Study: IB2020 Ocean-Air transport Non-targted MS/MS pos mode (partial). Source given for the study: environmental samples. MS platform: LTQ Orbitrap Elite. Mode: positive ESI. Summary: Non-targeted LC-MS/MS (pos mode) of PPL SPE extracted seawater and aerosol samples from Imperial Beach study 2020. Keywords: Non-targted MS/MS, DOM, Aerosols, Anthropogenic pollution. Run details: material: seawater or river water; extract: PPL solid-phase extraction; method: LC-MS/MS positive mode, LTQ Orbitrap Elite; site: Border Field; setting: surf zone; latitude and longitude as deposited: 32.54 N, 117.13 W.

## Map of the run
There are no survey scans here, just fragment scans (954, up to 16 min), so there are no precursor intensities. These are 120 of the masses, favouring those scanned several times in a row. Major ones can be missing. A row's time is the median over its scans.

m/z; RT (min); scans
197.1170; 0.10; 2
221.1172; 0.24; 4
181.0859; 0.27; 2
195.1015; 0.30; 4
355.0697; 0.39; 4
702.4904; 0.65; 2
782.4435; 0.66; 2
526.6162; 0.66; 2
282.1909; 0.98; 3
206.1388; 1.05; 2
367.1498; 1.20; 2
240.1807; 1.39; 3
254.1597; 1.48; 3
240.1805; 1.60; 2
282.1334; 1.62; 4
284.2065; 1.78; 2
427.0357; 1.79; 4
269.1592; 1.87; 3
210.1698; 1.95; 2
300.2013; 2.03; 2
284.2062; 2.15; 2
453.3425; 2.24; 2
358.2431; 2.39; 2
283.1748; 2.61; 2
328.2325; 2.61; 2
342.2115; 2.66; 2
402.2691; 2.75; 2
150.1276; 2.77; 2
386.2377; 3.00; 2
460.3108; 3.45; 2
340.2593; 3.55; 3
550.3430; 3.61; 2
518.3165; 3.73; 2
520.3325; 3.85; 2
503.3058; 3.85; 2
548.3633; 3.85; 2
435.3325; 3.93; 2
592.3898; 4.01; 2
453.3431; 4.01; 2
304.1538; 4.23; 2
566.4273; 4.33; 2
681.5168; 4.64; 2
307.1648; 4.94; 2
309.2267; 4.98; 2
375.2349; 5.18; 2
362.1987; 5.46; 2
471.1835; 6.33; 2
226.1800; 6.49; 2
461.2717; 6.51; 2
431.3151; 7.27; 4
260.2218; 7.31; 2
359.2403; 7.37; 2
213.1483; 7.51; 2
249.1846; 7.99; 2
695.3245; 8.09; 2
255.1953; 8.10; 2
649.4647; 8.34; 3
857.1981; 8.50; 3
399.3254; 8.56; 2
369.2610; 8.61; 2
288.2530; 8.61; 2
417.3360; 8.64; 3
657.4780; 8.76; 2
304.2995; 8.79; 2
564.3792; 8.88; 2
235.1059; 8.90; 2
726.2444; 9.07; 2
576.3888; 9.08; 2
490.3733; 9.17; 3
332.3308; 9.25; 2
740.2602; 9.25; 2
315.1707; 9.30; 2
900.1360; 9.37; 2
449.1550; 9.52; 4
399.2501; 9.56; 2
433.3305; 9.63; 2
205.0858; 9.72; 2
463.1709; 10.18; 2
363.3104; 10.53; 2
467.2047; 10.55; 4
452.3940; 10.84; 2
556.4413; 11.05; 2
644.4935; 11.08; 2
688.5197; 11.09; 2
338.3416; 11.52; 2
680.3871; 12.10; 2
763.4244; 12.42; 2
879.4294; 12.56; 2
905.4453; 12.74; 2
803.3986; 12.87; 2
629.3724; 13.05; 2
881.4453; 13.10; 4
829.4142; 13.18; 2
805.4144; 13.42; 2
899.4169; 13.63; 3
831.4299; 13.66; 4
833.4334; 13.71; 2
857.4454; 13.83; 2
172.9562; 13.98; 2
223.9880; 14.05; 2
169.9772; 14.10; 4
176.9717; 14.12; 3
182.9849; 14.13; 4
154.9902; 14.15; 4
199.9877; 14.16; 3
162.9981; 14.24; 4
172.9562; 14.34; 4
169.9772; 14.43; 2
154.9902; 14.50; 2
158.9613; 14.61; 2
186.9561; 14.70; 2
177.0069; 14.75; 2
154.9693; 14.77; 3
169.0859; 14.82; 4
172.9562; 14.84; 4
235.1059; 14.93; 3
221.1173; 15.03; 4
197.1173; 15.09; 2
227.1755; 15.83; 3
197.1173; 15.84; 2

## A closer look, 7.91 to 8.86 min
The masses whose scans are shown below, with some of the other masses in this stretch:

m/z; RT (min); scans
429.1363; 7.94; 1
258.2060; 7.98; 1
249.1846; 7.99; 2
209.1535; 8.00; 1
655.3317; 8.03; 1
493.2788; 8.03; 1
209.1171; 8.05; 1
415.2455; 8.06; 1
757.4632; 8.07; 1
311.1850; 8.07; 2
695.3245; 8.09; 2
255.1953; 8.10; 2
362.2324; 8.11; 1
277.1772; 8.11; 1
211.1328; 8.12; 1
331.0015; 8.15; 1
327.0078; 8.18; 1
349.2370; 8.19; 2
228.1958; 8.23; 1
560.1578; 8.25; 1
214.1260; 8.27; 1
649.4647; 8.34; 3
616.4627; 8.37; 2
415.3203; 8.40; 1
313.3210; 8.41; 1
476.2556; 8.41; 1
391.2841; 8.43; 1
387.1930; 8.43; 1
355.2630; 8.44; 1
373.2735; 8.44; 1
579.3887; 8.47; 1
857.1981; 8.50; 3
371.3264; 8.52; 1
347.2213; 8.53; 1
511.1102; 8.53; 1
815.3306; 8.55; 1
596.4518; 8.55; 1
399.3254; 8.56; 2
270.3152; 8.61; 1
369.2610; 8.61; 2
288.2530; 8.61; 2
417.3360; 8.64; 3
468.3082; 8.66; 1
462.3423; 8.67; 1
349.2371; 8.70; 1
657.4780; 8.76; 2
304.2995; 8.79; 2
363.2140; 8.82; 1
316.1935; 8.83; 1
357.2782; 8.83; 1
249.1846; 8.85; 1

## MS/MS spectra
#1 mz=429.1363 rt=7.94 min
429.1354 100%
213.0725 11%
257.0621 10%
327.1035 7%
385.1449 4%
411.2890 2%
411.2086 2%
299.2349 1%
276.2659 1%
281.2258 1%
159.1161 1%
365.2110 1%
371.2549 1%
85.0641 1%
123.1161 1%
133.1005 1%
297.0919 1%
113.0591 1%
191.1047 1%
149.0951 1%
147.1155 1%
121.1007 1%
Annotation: Likely formula C17H26O11 ([M+Na]+, ion C17H26NaO11+).
Assigned peaks:
- m/z 85.0641 C5H9O+
- m/z 113.0591 C6H9O2+
- m/z 121.1007 C9H13+
- m/z 123.1161 C9H15+
- m/z 133.1005 C10H13+
- m/z 147.1155 C11H15+
- m/z 149.0951 C10H13O+
- m/z 159.1161 C12H15+
- m/z 213.0725 C8H14NaO5+
- m/z 257.0621 C9H14NaO7+
- m/z 327.1035 C13H20NaO8+
- m/z 385.1449 C16H26NaO9+
- m/z 429.1354 precursor

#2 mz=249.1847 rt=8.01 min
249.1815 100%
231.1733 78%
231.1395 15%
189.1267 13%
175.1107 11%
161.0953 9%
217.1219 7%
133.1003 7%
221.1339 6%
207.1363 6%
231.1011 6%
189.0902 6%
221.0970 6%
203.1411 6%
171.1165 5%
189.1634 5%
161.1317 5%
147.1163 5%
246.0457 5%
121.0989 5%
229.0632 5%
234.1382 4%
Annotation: Ranked ion formulas (unconfirmed): C16H25O2+, score 0.95. The first would be C16H24O2 as [M+H]+. If C16H25O2+: assigned product ions: 231.1733 C16H23O+, 207.1363 C13H19O2+, 189.1634 C14H21+, 189.1267 C13H17O+, 175.1107 C12H15O+, 171.1165 C13H15+, 161.1317 C12H17+, 161.0953 C11H13O+, 147.1163 C11H15+, 133.1003 C10H13+. Precursor loses H2O to 231.1733.

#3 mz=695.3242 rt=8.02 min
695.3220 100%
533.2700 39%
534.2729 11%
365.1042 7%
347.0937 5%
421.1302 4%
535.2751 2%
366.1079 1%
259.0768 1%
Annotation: Tentative composition C33H52NaO14+.
Assigned peaks:
- m/z 347.0937 C12H20NaO10+
- m/z 365.1042 C12H22NaO11+
- m/z 421.1302 C15H26NaO12+
- m/z 533.2700 C27H42NaO9+
- m/z 695.3220 precursor

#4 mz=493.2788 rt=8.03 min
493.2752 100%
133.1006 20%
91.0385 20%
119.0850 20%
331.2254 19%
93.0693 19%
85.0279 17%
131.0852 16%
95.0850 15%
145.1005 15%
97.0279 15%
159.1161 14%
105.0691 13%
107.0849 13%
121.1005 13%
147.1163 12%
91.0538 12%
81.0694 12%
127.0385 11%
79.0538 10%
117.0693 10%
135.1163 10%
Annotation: Ion formula C27H41O8+; adduct and structure open.
Assigned peaks:
- m/z 79.0538 C6H7+
- m/z 81.0694 C6H9+
- m/z 85.0279 C4H5O2+
- m/z 91.0385 C3H7O3+
- m/z 91.0538 C7H7+
- m/z 93.0693 C7H9+
- m/z 95.0850 C7H11+
- m/z 97.0279 C5H5O2+
- m/z 105.0691 C8H9+
- m/z 107.0849 C8H11+
- m/z 117.0693 C9H9+
- m/z 119.0850 C9H11+
- m/z 121.1005 C9H13+
- m/z 127.0385 C6H7O3+
- m/z 131.0852 C10H11+
- m/z 133.1006 C10H13+
- m/z 135.1163 C10H15+
- m/z 145.1005 C11H13+
- m/z 147.1163 C11H15+
- m/z 159.1161 C12H15+
- m/z 331.2254 C21H31O3+
- m/z 493.2752 precursor

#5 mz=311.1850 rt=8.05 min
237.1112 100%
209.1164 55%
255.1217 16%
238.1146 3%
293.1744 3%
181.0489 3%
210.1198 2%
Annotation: Likely formula C17H26O5 ([M+H]+, ion C17H27O5+).
Assigned peaks:
- m/z 209.1164 C12H17O3+
- m/z 237.1112 C13H17O4+
- m/z 255.1217 C13H19O5+

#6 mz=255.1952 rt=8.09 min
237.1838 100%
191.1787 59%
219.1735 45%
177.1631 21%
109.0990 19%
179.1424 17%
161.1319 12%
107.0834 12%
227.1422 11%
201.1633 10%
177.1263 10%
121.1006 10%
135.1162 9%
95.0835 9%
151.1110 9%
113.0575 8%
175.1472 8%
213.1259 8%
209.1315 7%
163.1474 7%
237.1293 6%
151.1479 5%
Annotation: Likely formula C15H26O3 ([M+H]+, ion C15H27O3+).
Assigned peaks:
- m/z 121.1006 C9H13+
- m/z 135.1162 C10H15+
- m/z 151.1110 C10H15O+
- m/z 151.1479 C11H19+
- m/z 161.1319 C12H17+
- m/z 163.1474 C12H19+
- m/z 175.1472 C13H19+
- m/z 177.1263 C12H17O+
- m/z 177.1631 C13H21+
- m/z 179.1424 C12H19O+
- m/z 191.1787 C14H23+
- m/z 201.1633 C15H21+
- m/z 219.1735 C15H23O+
- m/z 237.1838 C15H25O2+

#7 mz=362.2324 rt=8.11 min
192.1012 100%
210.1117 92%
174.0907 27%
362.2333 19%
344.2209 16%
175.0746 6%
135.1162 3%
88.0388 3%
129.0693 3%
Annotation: Likely formula C21H31NO4 ([M+H]+, ion C21H32NO4+).
Assigned peaks:
- m/z 174.0907 C11H12NO+
- m/z 175.0746 C11H11O2+
- m/z 192.1012 C11H14NO2+
- m/z 210.1117 C11H16NO3+
- m/z 344.2209 C21H30NO3+
- m/z 362.2333 precursor

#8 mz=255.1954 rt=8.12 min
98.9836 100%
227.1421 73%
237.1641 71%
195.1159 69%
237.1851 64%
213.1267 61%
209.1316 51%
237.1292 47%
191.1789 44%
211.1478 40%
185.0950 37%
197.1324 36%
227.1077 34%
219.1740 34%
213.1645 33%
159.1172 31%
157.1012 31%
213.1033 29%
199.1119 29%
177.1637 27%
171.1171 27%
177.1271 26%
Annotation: Tentative composition C15H27O3+.

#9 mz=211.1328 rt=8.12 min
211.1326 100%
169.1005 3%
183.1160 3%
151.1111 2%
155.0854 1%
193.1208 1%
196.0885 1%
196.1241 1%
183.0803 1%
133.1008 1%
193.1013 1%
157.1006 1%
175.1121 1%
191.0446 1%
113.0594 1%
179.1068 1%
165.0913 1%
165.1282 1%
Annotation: Tentative composition C12H19O3+. This spectrum alone may not be enough to confirm it.

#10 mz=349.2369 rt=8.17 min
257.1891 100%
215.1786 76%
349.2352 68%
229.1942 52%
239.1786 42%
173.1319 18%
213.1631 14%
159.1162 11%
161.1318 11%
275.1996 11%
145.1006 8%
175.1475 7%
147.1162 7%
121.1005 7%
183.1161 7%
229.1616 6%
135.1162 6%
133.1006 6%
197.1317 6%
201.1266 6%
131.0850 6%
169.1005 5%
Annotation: Ion formula C21H33O4+; adduct and structure open.
Assigned peaks:
- m/z 121.1005 C9H13+
- m/z 131.0850 C10H11+
- m/z 133.1006 C10H13+
- m/z 135.1162 C10H15+
- m/z 145.1006 C11H13+
- m/z 147.1162 C11H15+
- m/z 159.1162 C12H15+
- m/z 161.1318 C12H17+
- m/z 169.1005 C13H13+
- m/z 173.1319 C13H17+
- m/z 175.1475 C13H19+
- m/z 183.1161 C14H15+
- m/z 201.1266 C14H17O+
- m/z 213.1631 C16H21+
- m/z 215.1786 C16H23+
- m/z 229.1942 C17H25+
- m/z 239.1786 C18H23+
- m/z 257.1891 C18H25O+
- m/z 275.1996 C18H27O2+
- m/z 349.2352 precursor

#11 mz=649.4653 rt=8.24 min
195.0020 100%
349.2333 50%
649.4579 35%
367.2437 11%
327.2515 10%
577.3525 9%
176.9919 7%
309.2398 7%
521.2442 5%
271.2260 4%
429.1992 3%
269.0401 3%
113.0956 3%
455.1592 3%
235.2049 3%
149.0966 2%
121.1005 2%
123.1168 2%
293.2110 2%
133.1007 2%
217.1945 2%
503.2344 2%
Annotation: Tentative composition C36H66NaO8+. Another ion of the same compound would help confirm this.

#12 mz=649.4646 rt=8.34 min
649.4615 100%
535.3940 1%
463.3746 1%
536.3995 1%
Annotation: Likely formula C36H66O8 ([M+Na]+, ion C36H66NaO8+). Another ion of the same compound would help confirm this.
Assigned peaks:
- m/z 535.3940 C30H56NaO6+
- m/z 649.4615 precursor

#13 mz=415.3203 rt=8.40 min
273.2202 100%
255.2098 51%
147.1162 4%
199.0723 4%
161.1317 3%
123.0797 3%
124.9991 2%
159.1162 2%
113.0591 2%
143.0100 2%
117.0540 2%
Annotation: Likely formula C27H42O3 ([M+H]+, ion C27H43O3+).
Chance of each structure for C27H42O3 [M+H]+:
- CC1COC23OC4CC5C6CCC7CC(O)CCC7(C)C6CCC5(C)C4C2(C)C3C1: 0.08
- CC1C=CC2(OC1)OC1CC3C4CCC5CC(O)CCC5(C)C4CCC3(C)C1C2C (in silico): 0.07
- something else: 0.85
Assigned peaks:
- m/z 147.1162 C11H15+
- m/z 255.2098 C19H27+
- m/z 273.2202 C19H29O+

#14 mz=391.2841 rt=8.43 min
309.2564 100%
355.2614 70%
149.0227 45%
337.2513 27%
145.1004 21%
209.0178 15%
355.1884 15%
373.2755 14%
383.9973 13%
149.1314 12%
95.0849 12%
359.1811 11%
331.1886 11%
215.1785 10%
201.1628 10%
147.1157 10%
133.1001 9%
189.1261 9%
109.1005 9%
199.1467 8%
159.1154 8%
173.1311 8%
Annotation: Likely formula C24H38O4 ([M+H]+, ion C24H39O4+). Likely class: Steroids and steroid derivatives.
Chance of each structure for C24H38O4 [M+H]+:
- 12-Ketolithocholic acid, CC(CCC(=O)O)C1CCC2C3CCC4CC(O)CCC4(C)C3CC(=O)C12C: 0.14
- 7beta-Hydroxy-12-oxo-5beta-cholan-24-oic Acid, CC(CCC(=O)O)C1CCC2C3C(O)CC4CCCCC4(C)C3CC(=O)C12C: 0.05
- CC(CC(O)C(=O)O)C1CCC2C3CCC4CCCCC4(C)C3CC(=O)C12C: 0.03
- something else: 0.78
Assigned peaks:
- m/z 95.0849 C7H11+
- m/z 109.1005 C8H13+
- m/z 133.1001 C10H13+
- m/z 145.1004 C11H13+
- m/z 147.1157 C11H15+
- m/z 149.0227 C8H5O3+
- m/z 149.1314 C11H17+
- m/z 159.1154 C12H15+
- m/z 173.1311 C13H17+
- m/z 189.1261 C13H17O+
- m/z 199.1467 C15H19+
- m/z 201.1628 C15H21+
- m/z 215.1785 C16H23+
- m/z 309.2564 C23H33+
- m/z 337.2513 C24H33O+
- m/z 355.2614 C24H35O2+

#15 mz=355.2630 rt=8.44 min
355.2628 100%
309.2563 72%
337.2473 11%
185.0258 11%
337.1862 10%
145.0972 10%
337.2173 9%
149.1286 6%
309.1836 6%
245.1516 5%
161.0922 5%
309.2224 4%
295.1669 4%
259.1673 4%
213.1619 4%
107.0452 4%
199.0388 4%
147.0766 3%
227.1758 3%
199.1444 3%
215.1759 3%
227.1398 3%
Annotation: Elutes with scan 14, and the two masses fit one molecule, C24H38O4, as [M+H]+ there and [M+H-2H2O]+ here. The ion is then C24H35O2+.
Assigned peaks:
- m/z 213.1619 C16H21+
- m/z 245.1516 C16H21O2+
- m/z 259.1673 C17H23O2+
- m/z 309.2563 C23H33+
- m/z 355.2628 precursor

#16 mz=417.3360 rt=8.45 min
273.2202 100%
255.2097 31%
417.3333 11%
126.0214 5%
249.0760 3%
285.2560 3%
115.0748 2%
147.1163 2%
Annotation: C27H44O3, seen as [M+H]+. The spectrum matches Tigogenin, CC1CCC2(OC1)OC1CC3C4CCC5CC(O)CCC5(C)C4CCC3(C)C1C2C (MSI level 2). No standard was run, so an isomer is possible. Compound class: Lipids and lipid-like molecules / Prenol lipids.
Assigned peaks:
- m/z 115.0748 C6H11O2+
- m/z 147.1163 C11H15+
- m/z 255.2097 C19H27+
- m/z 273.2202 C19H29O+
- m/z 285.2560 C21H33+
- m/z 417.3333 precursor

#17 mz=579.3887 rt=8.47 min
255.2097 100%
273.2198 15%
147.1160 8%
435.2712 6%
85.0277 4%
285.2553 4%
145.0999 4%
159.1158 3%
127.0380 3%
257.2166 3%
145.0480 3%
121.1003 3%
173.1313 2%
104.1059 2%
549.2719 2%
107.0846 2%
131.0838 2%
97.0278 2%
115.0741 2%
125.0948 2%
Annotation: C33H54O8, [M+H]+: Timosaponin a1 or an isomer (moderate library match). CC1CCC2(OC1)OC1CC3C4CCC5CC(OC6OC(CO)C(O)C(O)C6O)CCC5(C)C4CCC3(C)C1C2C. Compound class: Steroids and steroid derivatives.
Assigned peaks:
- m/z 85.0277 C4H5O2+
- m/z 97.0278 C5H5O2+
- m/z 107.0846 C8H11+
- m/z 115.0741 C6H11O2+
- m/z 121.1003 C9H13+
- m/z 127.0380 C6H7O3+
- m/z 145.0480 C6H9O4+
- m/z 145.0999 C11H13+
- m/z 147.1160 C11H15+
- m/z 159.1158 C12H15+
- m/z 173.1313 C13H17+
- m/z 255.2097 C19H27+
- m/z 273.2198 C19H29O+
- m/z 435.2712 C25H39O6+

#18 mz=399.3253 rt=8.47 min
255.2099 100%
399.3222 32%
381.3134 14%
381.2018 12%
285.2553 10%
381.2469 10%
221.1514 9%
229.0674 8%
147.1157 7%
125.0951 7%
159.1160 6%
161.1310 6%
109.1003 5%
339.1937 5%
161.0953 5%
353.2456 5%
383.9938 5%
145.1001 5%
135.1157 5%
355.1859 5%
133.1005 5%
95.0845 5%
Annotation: Likely formula C27H42O2 ([M+H]+, ion C27H43O2+). Likely class: Prenol lipids.
Chance of each structure:
- Tigogenin, CC1CCC2(OC1)OC1CC3C4CCC5CC(O)CCC5(C)C4CCC3(C)C1C2C as [M+H-H2O]+: 0.07
- CC1CCC2(OC1)OC1CC3C4CCC5C=CCCC5(C)C4CCC3(C)C1C2C as [M+H]+ (in silico): 0.06
- something else: 0.87
Assigned peaks:
- m/z 95.0845 C7H11+
- m/z 109.1003 C8H13+
- m/z 125.0951 C8H13O+
- m/z 133.1005 C10H13+
- m/z 135.1157 C10H15+
- m/z 145.1001 C11H13+
- m/z 147.1157 C11H15+
- m/z 159.1160 C12H15+
- m/z 161.0953 C11H13O+
- m/z 161.1310 C12H17+
- m/z 255.2099 C19H27+
- m/z 381.3134 C27H41O+
- m/z 399.3222 precursor

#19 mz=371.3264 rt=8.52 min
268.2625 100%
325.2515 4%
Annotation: Ion formula C21H43N2O3+; adduct and structure open.
Assigned peaks:
- m/z 268.2625 C17H34NO+

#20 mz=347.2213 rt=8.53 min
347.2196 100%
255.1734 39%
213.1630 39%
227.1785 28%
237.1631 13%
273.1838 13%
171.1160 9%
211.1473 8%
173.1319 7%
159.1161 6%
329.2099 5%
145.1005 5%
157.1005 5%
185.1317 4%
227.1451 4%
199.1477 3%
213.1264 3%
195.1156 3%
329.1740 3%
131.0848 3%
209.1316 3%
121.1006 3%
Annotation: Ion formula C21H31O4+; adduct and structure open.
Assigned peaks:
- m/z 121.1006 C9H13+
- m/z 131.0848 C10H11+
- m/z 145.1005 C11H13+
- m/z 157.1005 C12H13+
- m/z 159.1161 C12H15+
- m/z 171.1160 C13H15+
- m/z 173.1319 C13H17+
- m/z 185.1317 C14H17+
- m/z 199.1477 C15H19+
- m/z 211.1473 C16H19+
- m/z 213.1264 C15H17O+
- m/z 213.1630 C16H21+
- m/z 227.1785 C17H23+
- m/z 237.1631 C18H21+
- m/z 255.1734 C18H23O+
- m/z 273.1838 C18H25O2+
- m/z 329.2099 C21H29O3+
- m/z 347.2196 precursor

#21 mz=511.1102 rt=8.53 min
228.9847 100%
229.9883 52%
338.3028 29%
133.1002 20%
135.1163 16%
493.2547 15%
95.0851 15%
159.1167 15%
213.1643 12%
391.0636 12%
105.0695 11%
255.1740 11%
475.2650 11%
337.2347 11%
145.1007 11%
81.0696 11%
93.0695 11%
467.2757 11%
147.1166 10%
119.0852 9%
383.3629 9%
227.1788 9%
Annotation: By mass alone: 147.1166 C11H15+, 145.1007 C11H13+, 135.1163 C10H15+, 133.1002 C10H13+, 119.0852 C9H11+, 105.0695 C8H9+, 95.0851 C7H11+, 93.0695 C7H9+, 81.0696 C6H9+.

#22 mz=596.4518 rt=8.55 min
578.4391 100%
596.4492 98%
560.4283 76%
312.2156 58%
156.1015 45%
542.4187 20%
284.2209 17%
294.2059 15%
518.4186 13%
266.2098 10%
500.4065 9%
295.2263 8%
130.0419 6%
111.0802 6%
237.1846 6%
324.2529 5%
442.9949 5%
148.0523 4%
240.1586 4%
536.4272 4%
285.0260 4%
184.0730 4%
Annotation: Ion formula C34H62NO7+; adduct and structure open.
Assigned peaks:
- m/z 111.0802 C7H11O+
- m/z 156.1015 C8H14NO2+
- m/z 237.1846 C15H25O2+
- m/z 240.1586 C13H22NO3+
- m/z 266.2098 C16H28NO2+
- m/z 284.2209 C16H30NO3+
- m/z 294.2059 C17H28NO3+
- m/z 295.2263 C18H31O3+
- m/z 312.2156 C17H30NO4+
- m/z 324.2529 C19H34NO3+
- m/z 500.4065 C32H54NO3+
- m/z 518.4186 C32H56NO4+
- m/z 542.4187 C34H56NO4+
- m/z 560.4283 C34H58NO5+
- m/z 578.4391 C34H60NO6+
- m/z 596.4492 precursor

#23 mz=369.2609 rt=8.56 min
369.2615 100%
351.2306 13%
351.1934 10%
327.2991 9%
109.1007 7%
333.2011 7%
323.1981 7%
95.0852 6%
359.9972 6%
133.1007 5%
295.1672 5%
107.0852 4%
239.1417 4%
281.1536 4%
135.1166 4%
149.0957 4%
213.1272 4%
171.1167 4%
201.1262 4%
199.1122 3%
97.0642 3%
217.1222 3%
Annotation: By mass alone: 149.0957 C10H13O+, 135.1166 C10H15+, 133.1007 C10H13+, 109.1007 C8H13+, 107.0852 C8H11+, 97.0642 C6H9O+, 95.0852 C7H11+.

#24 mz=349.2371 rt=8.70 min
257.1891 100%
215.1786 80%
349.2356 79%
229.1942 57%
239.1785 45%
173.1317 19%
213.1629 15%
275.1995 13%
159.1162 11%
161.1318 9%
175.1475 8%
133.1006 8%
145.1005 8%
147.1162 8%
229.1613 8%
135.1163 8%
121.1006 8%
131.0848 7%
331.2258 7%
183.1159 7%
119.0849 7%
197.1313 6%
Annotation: Ion formula C21H33O4+; adduct and structure open.
Assigned peaks:
- m/z 119.0849 C9H11+
- m/z 121.1006 C9H13+
- m/z 131.0848 C10H11+
- m/z 133.1006 C10H13+
- m/z 135.1163 C10H15+
- m/z 145.1005 C11H13+
- m/z 147.1162 C11H15+
- m/z 159.1162 C12H15+
- m/z 161.1318 C12H17+
- m/z 173.1317 C13H17+
- m/z 175.1475 C13H19+
- m/z 183.1159 C14H15+
- m/z 213.1629 C16H21+
- m/z 215.1786 C16H23+
- m/z 229.1942 C17H25+
- m/z 239.1785 C18H23+
- m/z 257.1891 C18H25O+
- m/z 275.1995 C18H27O2+
- m/z 331.2258 C21H31O3+
- m/z 349.2356 precursor

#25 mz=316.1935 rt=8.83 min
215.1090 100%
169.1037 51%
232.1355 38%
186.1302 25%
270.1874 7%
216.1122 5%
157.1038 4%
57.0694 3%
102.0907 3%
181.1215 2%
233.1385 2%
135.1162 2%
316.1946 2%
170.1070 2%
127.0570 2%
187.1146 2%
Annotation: Likely formula C16H29NO3S ([M+H]+, ion C16H30NO3S+).
Assigned peaks:
- m/z 169.1037 C10H17S+
- m/z 186.1302 C10H20NS+
- m/z 215.1090 C11H19O2S+
- m/z 232.1355 C11H22NO2S+
- m/z 270.1874 C15H28NOS+
- m/z 316.1946 precursor

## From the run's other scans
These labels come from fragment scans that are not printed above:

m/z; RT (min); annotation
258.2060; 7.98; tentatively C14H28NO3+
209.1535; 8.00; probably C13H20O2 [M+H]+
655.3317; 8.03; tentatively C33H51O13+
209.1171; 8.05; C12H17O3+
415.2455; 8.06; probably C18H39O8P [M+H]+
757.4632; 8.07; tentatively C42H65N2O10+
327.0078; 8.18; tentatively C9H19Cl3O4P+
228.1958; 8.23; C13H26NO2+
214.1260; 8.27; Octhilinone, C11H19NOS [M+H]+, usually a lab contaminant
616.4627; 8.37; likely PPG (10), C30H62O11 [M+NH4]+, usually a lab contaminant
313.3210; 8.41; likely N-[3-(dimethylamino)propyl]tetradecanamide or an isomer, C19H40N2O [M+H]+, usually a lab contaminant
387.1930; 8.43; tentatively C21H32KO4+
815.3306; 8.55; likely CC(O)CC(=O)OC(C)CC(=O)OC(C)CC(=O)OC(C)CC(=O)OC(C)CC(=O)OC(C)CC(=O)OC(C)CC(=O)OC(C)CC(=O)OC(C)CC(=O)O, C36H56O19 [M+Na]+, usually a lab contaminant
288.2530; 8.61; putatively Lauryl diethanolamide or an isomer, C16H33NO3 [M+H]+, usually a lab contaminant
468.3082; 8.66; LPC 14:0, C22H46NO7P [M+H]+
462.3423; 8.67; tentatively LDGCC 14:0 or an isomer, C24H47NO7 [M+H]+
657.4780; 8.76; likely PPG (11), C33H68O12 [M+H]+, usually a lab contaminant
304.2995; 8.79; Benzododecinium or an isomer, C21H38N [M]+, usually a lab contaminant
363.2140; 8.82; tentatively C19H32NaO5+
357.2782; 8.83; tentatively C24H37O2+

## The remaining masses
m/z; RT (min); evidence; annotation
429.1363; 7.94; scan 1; probably C17H26O11 [M+Na]+
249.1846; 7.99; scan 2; no label
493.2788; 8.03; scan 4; C27H41O8+
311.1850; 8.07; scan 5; probably C17H26O5 [M+H]+
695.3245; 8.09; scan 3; tentatively C33H52NaO14+
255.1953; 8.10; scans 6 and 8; probably C15H26O3 [M+H]+
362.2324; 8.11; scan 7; probably C21H31NO4 [M+H]+
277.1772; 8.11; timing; probably [M+Na]+ of the molecule that gives 255.1953 (C15H26O3)
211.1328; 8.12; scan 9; tentatively C12H19O3+
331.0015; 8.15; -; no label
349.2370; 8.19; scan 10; C21H33O4+
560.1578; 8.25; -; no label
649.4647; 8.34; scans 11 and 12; probably C36H66O8 [M+Na]+
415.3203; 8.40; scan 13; probably C27H42O3 [M+H]+
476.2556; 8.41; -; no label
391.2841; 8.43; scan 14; probably C24H38O4 [M+H]+
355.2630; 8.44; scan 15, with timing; probably [M+H-2H2O]+ of the molecule that gives 391.2841 (C24H38O4)
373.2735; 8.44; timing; probably [M+H-H2O]+ of the molecule that gives 391.2841 (C24H38O4)
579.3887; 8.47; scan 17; tentatively Timosaponin a1 or an isomer, C33H54O8 [M+H]+
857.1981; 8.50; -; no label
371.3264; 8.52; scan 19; C21H43N2O3+
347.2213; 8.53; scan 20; C21H31O4+
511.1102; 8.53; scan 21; no label
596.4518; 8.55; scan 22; C34H62NO7+
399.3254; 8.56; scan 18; probably C27H42O2 [M+H]+
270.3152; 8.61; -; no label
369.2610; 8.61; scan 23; no label
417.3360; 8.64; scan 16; putatively Tigogenin, C27H44O3 [M+H]+
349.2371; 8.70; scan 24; C21H33O4+
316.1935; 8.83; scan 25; probably C16H29NO3S [M+H]+
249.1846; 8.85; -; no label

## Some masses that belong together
- At 8.10 min, 2 masses probably come from one molecule, C15H26O3: 255.1953 [M+H]+ and 277.1772 [M+Na]+.
- At 8.43 min, 3 masses probably come from one molecule, C24H38O4: 391.2841 [M+H]+, 373.2735 [M+H-H2O]+ and 355.2630 [M+H-2H2O]+.